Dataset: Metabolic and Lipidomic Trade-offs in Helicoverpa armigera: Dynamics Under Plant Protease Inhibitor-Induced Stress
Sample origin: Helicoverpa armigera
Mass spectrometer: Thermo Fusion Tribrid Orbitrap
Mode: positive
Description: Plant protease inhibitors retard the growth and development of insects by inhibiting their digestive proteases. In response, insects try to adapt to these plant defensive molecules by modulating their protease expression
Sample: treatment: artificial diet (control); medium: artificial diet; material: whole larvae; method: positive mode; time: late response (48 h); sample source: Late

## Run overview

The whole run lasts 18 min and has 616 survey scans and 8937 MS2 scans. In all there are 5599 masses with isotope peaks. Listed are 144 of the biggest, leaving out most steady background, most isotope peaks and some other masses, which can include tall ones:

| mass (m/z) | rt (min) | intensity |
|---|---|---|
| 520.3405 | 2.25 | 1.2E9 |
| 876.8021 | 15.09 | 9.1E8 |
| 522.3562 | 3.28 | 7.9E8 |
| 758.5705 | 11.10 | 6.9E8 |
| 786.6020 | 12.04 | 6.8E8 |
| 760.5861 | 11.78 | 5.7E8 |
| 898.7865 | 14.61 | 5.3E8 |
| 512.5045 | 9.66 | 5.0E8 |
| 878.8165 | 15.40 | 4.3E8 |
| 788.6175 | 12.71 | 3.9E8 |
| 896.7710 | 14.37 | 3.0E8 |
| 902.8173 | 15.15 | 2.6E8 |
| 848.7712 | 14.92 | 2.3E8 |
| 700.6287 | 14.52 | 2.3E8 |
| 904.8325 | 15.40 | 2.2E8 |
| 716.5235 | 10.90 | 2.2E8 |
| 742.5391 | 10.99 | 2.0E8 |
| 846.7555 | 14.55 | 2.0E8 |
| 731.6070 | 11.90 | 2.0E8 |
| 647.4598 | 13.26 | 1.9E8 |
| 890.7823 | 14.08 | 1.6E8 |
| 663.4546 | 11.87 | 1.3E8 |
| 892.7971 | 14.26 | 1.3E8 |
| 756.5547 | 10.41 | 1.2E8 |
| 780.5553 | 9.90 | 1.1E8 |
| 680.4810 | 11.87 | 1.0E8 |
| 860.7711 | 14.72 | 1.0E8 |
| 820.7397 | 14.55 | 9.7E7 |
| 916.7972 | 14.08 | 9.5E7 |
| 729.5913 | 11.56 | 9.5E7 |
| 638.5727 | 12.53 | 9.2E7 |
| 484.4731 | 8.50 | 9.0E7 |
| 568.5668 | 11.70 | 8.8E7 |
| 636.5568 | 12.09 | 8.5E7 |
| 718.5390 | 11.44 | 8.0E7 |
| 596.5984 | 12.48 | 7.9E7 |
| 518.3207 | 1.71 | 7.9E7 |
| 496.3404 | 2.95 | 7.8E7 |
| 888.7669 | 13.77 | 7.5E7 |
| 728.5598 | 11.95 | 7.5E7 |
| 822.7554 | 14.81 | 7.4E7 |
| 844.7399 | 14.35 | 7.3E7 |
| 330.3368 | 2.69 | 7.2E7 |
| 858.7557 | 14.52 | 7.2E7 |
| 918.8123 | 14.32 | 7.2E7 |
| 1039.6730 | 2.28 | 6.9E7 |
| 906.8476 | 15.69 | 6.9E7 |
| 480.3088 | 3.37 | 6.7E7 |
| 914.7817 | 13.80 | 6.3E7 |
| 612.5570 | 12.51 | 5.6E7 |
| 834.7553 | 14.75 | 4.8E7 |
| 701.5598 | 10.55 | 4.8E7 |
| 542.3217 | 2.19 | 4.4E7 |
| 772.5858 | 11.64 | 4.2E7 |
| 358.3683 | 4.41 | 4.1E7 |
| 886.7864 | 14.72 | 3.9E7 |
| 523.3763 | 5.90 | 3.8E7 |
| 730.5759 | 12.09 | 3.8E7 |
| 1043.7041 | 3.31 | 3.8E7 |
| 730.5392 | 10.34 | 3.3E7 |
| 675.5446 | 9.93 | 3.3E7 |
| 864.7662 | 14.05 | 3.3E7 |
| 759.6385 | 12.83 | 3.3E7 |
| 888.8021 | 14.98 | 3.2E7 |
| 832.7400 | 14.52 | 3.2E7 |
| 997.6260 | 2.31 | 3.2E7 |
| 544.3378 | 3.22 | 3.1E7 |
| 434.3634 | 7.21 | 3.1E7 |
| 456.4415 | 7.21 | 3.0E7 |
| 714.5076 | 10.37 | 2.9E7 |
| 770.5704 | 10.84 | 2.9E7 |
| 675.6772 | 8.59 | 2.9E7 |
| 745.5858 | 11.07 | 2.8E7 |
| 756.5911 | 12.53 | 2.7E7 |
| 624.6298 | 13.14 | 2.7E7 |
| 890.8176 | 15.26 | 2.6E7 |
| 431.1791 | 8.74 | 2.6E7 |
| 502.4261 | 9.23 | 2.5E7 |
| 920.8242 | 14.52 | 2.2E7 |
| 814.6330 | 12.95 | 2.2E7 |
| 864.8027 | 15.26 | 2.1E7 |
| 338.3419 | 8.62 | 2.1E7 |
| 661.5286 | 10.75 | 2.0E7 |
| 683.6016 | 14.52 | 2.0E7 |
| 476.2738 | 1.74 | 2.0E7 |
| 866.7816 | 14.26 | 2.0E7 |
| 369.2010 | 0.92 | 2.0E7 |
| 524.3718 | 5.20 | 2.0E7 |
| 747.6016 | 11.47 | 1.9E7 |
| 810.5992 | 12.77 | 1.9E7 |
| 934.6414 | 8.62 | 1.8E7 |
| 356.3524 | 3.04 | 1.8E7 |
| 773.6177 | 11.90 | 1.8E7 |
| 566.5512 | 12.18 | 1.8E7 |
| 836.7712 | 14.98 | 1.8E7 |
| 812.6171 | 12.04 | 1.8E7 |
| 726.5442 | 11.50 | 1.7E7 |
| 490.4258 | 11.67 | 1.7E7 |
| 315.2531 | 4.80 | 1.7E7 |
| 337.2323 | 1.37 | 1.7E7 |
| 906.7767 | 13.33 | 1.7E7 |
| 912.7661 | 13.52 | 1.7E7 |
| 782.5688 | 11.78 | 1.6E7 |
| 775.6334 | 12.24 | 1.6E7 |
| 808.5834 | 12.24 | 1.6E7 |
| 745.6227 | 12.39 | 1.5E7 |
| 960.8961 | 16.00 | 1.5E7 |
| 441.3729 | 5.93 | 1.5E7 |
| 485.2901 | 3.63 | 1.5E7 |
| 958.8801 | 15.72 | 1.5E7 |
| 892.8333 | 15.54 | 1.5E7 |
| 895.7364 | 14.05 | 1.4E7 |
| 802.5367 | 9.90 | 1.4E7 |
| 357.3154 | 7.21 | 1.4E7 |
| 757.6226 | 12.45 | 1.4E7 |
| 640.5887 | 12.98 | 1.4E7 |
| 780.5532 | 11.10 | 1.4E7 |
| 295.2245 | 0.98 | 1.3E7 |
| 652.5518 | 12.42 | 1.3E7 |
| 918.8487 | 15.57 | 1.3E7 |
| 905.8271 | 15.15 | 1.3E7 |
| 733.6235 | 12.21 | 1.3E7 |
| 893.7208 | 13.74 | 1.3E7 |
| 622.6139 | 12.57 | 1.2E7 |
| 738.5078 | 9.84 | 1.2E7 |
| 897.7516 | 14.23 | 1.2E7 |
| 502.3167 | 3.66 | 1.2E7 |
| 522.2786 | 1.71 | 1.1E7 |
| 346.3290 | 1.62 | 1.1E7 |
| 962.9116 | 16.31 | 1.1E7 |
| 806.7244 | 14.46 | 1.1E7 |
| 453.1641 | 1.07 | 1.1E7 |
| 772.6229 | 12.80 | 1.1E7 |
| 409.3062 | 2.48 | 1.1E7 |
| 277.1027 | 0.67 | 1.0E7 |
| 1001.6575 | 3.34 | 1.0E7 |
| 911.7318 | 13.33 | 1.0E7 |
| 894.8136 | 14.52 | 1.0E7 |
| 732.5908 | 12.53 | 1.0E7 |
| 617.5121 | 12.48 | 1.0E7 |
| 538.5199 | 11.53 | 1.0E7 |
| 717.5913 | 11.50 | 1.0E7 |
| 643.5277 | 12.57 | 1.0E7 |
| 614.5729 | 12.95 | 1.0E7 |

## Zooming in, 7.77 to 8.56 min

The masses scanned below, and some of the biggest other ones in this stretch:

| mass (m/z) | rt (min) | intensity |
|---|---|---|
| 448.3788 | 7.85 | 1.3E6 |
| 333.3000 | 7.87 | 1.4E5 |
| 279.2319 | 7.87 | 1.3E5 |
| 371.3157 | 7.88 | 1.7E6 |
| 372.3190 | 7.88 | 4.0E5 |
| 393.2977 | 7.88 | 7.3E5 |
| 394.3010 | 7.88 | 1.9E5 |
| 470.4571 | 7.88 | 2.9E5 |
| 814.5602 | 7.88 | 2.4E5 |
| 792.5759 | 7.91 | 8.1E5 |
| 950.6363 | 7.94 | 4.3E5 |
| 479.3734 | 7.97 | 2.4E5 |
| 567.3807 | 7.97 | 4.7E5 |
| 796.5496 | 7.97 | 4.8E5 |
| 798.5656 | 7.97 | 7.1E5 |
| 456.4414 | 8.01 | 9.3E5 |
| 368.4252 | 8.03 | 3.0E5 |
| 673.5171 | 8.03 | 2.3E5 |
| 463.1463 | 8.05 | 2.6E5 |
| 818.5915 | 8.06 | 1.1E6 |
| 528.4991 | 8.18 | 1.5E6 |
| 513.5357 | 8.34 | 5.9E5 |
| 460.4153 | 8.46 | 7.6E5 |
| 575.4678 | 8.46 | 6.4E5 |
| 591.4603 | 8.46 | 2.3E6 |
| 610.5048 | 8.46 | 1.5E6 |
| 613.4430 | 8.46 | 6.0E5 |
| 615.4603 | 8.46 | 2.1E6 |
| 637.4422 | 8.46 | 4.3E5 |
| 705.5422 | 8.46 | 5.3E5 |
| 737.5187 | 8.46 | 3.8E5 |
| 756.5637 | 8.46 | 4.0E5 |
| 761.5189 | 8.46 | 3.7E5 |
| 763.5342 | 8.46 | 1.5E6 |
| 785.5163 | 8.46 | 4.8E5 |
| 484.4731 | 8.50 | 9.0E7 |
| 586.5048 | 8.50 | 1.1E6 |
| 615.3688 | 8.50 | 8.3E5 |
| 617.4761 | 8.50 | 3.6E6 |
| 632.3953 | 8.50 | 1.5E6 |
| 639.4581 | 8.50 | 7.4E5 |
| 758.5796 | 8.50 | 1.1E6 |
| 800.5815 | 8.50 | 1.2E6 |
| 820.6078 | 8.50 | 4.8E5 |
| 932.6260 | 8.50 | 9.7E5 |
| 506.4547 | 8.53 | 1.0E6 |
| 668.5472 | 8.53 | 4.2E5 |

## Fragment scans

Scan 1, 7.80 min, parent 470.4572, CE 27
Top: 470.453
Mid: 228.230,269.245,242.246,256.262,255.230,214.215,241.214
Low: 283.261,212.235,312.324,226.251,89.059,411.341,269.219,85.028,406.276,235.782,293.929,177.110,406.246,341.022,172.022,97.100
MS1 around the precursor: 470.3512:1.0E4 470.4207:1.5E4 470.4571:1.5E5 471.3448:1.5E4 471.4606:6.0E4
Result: A weak lead: Cer 29:0;O2, C29H59NO3, [M+H]+. (p = 0.54).
Peak assignments: 470.453: precursor; 312.324: C20H42NO+; 283.261: C18H35O2+; 269.245: C17H33O2+; 256.262: C16H34NO+; 255.230: C16H31O2+; 242.246: C15H32NO+; 241.214: C15H29O2+; 228.230: C14H30NO+; 226.251: C15H32N+; 214.215: C13H28NO+; 212.235: C14H30N+; 97.100: C7H13+; 85.028: C4H5O2+

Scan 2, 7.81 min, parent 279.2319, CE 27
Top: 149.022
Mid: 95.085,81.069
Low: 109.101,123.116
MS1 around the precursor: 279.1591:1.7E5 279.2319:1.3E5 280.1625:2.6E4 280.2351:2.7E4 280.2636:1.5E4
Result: The ion is C18H31O2+. Some main peaks are unassigned, so the spectrum may be mixed. The spectrum may be mixed.

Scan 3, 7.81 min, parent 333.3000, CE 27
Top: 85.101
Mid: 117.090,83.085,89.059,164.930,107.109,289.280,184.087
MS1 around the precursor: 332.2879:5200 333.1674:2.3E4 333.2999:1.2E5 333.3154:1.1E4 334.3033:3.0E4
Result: Ion C19H41O4+, likely [M+H]+ of C19H40O4; structure open. (p = 0.95).
Peak assignments: 117.090: C6H13O2+; 85.101: C6H13+; 83.085: C6H11+
Structure candidates for C19H40O4 [M+H]+, most likely first: 1-[1-(1-decoxypropan-2-yloxy)propan-2-yloxy]propan-2-ol, CCCCCCCCCCOCC(C)OCC(C)OCC(C)O: 26%; 2-[2-(2-tridecoxyethoxy)ethoxy]ethanol, CCCCCCCCCCCCCOCCOCCOCCO: 11%; CC(CO)OCC(C)OCC(C)OC(C)(C)C(C)CC(C)(C)C: 3%; none of these: 60%

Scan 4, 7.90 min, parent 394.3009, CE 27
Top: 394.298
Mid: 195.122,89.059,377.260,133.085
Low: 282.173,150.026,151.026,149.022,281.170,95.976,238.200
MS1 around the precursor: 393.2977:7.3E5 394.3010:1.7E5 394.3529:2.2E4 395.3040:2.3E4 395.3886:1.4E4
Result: The ion is C22H42NaO4+. The selected precursor is its M+1 isotope peak.

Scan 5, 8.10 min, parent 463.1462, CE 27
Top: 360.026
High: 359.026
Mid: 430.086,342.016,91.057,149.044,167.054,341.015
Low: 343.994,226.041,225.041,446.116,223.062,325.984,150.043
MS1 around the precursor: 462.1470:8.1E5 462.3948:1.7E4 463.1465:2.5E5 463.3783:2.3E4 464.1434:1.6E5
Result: Reads as siloxane background ion. This scan alone may not settle the call. (p = 0.93)

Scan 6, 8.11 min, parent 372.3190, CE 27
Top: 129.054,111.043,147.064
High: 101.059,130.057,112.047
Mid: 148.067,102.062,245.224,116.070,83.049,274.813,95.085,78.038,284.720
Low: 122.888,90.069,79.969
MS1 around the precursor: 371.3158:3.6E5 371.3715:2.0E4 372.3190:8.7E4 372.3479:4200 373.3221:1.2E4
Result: [M+H]+ of C22H42O4, probably Di(2-ethylhexyl) adipate, CCCCC(CC)COC(=O)CCCCC(=O)OCC(CC)CCCC. (p = 0.70) Likely class: Fatty Acyls. The selected precursor is its M+1 isotope peak.

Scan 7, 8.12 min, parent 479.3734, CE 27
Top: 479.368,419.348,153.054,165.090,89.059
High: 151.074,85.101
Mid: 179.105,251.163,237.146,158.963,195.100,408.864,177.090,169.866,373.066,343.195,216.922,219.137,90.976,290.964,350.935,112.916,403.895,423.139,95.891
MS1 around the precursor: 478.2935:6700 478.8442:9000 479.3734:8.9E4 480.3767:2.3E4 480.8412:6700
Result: Tentative composition C29H51O5+. (p = 0.54).
Peak assignments: 479.368: precursor; 419.348: C27H47O3+; 251.163: C15H23O3+; 219.137: C14H19O2+; 195.100: C11H15O3+; 179.105: C11H15O2+; 177.090: C11H13O2+; 165.090: C10H13O2+; 153.054: C8H9O3+; 151.074: C9H11O2+; 85.101: C6H13+

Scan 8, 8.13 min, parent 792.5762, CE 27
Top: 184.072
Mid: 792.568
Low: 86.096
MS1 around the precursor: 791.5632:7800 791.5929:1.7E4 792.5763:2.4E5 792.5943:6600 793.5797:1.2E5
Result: A weak lead: PC 34:1;O2, C42H82NO10P, [M+H]+. This scan alone may not settle the call. (p = 0.66).
Peak assignments: 792.568: precursor; 184.072: C5H15NO4P+

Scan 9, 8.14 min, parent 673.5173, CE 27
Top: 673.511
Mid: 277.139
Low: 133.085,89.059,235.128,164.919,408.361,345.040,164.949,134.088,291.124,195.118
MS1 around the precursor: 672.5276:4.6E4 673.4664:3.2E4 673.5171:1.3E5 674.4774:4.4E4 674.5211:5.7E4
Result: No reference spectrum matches. No formula scored well. Small ions: 133.085 C6H13O3+, 89.059 C4H9O2+. Possible markers: 133.085 (polyethylene glycol unit), 89.059 (polyethylene glycol unit).

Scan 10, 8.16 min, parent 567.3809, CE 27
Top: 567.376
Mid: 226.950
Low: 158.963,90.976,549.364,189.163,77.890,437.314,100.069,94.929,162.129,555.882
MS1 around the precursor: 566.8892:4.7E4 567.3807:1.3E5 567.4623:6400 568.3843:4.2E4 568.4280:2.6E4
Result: The ion is C29H56N2NaO5S+. This ion alone may not settle the call.

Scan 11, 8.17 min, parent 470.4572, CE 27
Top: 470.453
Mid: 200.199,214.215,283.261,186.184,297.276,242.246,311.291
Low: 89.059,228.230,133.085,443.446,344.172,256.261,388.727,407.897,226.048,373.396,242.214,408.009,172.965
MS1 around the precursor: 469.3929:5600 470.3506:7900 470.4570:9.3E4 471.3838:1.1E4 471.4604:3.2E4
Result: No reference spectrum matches. No formula scored well. Small ions: 133.085 C6H13O3+, 89.059 C4H9O2+. Possible markers: 133.085 (polyethylene glycol unit), 89.059 (polyethylene glycol unit).

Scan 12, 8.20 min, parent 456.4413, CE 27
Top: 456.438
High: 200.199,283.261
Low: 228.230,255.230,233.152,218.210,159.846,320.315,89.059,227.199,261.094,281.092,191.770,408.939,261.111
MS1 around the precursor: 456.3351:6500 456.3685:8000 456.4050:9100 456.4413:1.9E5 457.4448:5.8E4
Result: Tentative composition C28H58NO3+. This scan alone may not settle the call. (p = 0.89).
Peak assignments: 456.438: precursor; 283.261: C18H35O2+; 255.230: C16H31O2+; 228.230: C14H30NO+; 200.199: C12H26NO+
Structure candidates for C28H57NO3 [M+H]+, most likely first: 8-(4-hydroxybutylamino)octyl 2-hexyldecanoate, CCCCCCCCC(CCCCCC)C(=O)OCCCCCCCCNCCCCO: 7%; 6-(6-hydroxyhexylamino)hexyl 2-hexyldecanoate, CCCCCCCCC(CCCCCC)C(=O)OCCCCCCNCCCCCCO: 4%; 7-(5-hydroxypentylamino)heptyl 2-hexyldecanoate, CCCCCCCCC(CCCCCC)C(=O)OCCCCCCCNCCCCCO: 4%; none of these: 85%

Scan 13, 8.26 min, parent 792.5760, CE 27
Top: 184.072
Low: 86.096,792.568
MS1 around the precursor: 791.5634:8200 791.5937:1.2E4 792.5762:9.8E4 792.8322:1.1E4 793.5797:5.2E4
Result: Likely the lipid PC 34:1;O2 (C42H82NO10P, [M+H]+). (p = 0.71).
Peak assignments: 792.568: precursor; 184.072: C5H15NO4P+; 86.096: C5H12N+

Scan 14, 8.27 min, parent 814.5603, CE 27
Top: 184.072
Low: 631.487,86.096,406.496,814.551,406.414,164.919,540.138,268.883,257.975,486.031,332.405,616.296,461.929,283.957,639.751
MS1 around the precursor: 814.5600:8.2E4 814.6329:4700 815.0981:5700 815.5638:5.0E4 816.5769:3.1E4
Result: Comes out with scan 13, and together they fit one molecule, C42H82NO10P, as [M+H]+ there and [M+Na]+ here. The ion is then C42H82NNaO10P+.

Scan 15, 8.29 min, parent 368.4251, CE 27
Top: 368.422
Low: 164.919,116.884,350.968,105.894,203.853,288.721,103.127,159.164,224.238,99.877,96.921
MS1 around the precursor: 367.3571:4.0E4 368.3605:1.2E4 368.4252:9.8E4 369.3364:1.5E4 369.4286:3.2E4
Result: Tentative composition C25H54N+. This scan alone may not settle the call.

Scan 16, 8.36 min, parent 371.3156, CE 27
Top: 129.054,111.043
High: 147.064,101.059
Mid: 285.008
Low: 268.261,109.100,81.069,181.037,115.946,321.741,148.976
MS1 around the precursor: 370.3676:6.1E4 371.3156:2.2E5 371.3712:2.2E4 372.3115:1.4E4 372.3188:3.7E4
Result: [M+H]+ of C22H42O4, probably Di(2-ethylhexyl) adipate, CCCCC(CC)COC(=O)CCCCC(=O)OCC(CC)CCCC. (p = 0.76). Likely class: Fatty Acyls.
Peak assignments: 147.064: C6H11O4+; 129.054: C6H9O3+; 111.043: C6H7O2+; 101.059: C5H9O2+
Structure candidates for C22H42O4 [M+H]+, most likely first: Di(2-ethylhexyl) adipate, CCCCC(CC)COC(=O)CCCCC(=O)OCC(CC)CCCC: 76%; Dioctyl adipate, CCCCCCCCOC(=O)CCCCC(=O)OCCCCCCCC: 7%; none of these: 17%

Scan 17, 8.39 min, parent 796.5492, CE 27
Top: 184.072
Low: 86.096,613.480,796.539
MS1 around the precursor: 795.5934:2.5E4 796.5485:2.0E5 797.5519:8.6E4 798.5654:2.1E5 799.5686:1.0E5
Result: Tentative composition C42H80NNaO9P+. (p = 0.77) Likely class: Glycerophospholipids. This ion alone may not settle the call.

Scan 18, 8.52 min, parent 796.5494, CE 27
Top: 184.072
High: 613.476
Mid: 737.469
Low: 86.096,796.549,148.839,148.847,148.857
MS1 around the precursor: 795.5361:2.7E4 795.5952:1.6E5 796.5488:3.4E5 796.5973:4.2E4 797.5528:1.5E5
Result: Tentative composition C42H80NNaO9P+. This ion alone may not settle the call. (p = 0.67).
Peak assignments: 796.549: precursor; 737.469: C39H71NaO9P+; 86.096: C5H12N+

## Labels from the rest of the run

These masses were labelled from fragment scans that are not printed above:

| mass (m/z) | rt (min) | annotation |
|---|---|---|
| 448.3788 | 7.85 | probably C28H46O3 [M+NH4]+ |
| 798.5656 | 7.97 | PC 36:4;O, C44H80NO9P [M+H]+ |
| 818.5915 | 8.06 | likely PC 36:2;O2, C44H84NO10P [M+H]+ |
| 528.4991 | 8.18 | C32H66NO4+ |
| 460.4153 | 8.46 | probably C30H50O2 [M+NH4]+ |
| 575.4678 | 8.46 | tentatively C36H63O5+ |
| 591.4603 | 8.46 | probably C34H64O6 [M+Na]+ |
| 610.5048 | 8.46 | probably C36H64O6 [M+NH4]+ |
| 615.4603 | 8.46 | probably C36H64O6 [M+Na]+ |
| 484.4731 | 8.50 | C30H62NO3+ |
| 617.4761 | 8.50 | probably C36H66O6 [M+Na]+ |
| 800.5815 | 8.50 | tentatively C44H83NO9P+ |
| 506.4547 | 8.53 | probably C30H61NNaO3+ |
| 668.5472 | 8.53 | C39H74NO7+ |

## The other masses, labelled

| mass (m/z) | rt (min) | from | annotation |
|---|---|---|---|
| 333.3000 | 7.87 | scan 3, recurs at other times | probably C19H40O4 [M+H]+ (perhaps background, or a peak's tail) |
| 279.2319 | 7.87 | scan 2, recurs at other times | probably C18H31O2+ (the spectrum may be mixed) (perhaps background, or a peak's tail) |
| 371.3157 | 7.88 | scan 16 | likely Di(2-ethylhexyl) adipate, C22H42O4 [M+H]+, usually a lab contaminant |
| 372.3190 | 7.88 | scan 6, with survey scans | probably an isotope peak of 371.3157 |
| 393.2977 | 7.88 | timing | probably [M+Na]+ of the molecule that gives 371.3157 (likely Di(2-ethylhexyl) adipate), usually a lab contaminant |
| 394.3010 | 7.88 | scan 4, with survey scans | probably an isotope peak of 393.2977 |
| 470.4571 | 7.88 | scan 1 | tentatively Cer 29:0;O2, C29H59NO3 [M+H]+ |
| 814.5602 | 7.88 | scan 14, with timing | probably [M+Na]+ of the molecule that gives 792.5759 (likely PC 34:1;O2) |
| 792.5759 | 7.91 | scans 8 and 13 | likely PC 34:1;O2, C42H82NO10P [M+H]+ |
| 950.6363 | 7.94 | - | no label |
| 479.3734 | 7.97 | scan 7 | tentatively C29H51O5+ |
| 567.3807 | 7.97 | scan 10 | probably C29H56N2NaO5S+ |
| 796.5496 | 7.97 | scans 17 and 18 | tentatively C42H80NNaO9P+ |
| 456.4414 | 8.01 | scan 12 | tentatively C28H58NO3+ |
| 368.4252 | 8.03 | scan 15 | tentatively C25H54N+ |
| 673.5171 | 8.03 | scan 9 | no label |
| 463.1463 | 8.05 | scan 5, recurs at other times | probably a siloxane background ion (perhaps background, or a peak's tail) |
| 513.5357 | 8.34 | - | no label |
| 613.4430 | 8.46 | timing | probably [M+2Na-H]+ of the molecule that gives 591.4603 (C34H64O6) |
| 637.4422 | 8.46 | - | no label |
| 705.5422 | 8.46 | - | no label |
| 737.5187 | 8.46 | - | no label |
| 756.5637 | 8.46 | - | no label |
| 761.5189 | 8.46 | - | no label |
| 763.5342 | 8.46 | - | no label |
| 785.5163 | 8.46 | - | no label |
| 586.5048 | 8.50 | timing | probably [M+NH4]+ of the molecule that gives 591.4603 (C34H64O6) |
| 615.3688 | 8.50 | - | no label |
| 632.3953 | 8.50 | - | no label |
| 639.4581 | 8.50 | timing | probably [M+2Na-H]+ of the molecule that gives 617.4761 (C36H66O6) |
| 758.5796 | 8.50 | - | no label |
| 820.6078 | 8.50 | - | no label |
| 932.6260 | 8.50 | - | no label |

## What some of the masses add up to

- At 7.88 min, 2 masses probably come from one molecule, likely Di(2-ethylhexyl) adipate (C22H42O4), usually a lab contaminant: 371.3157 [M+H]+ and 393.2977 [M+Na]+.
- At 7.91 min, 2 masses probably come from one molecule, likely PC 34:1;O2 (C42H82NO10P): 792.5759 [M+H]+ and 814.5602 [M+Na]+.
- At 8.46 min, 3 masses probably come from one molecule, C34H64O6: 591.4603 [M+Na]+, 586.5048 [M+NH4]+ and 613.4430 [M+2Na-H]+.
- At 8.50 min, 2 masses probably come from one molecule, C36H66O6: 617.4761 [M+Na]+ and 639.4581 [M+2Na-H]+.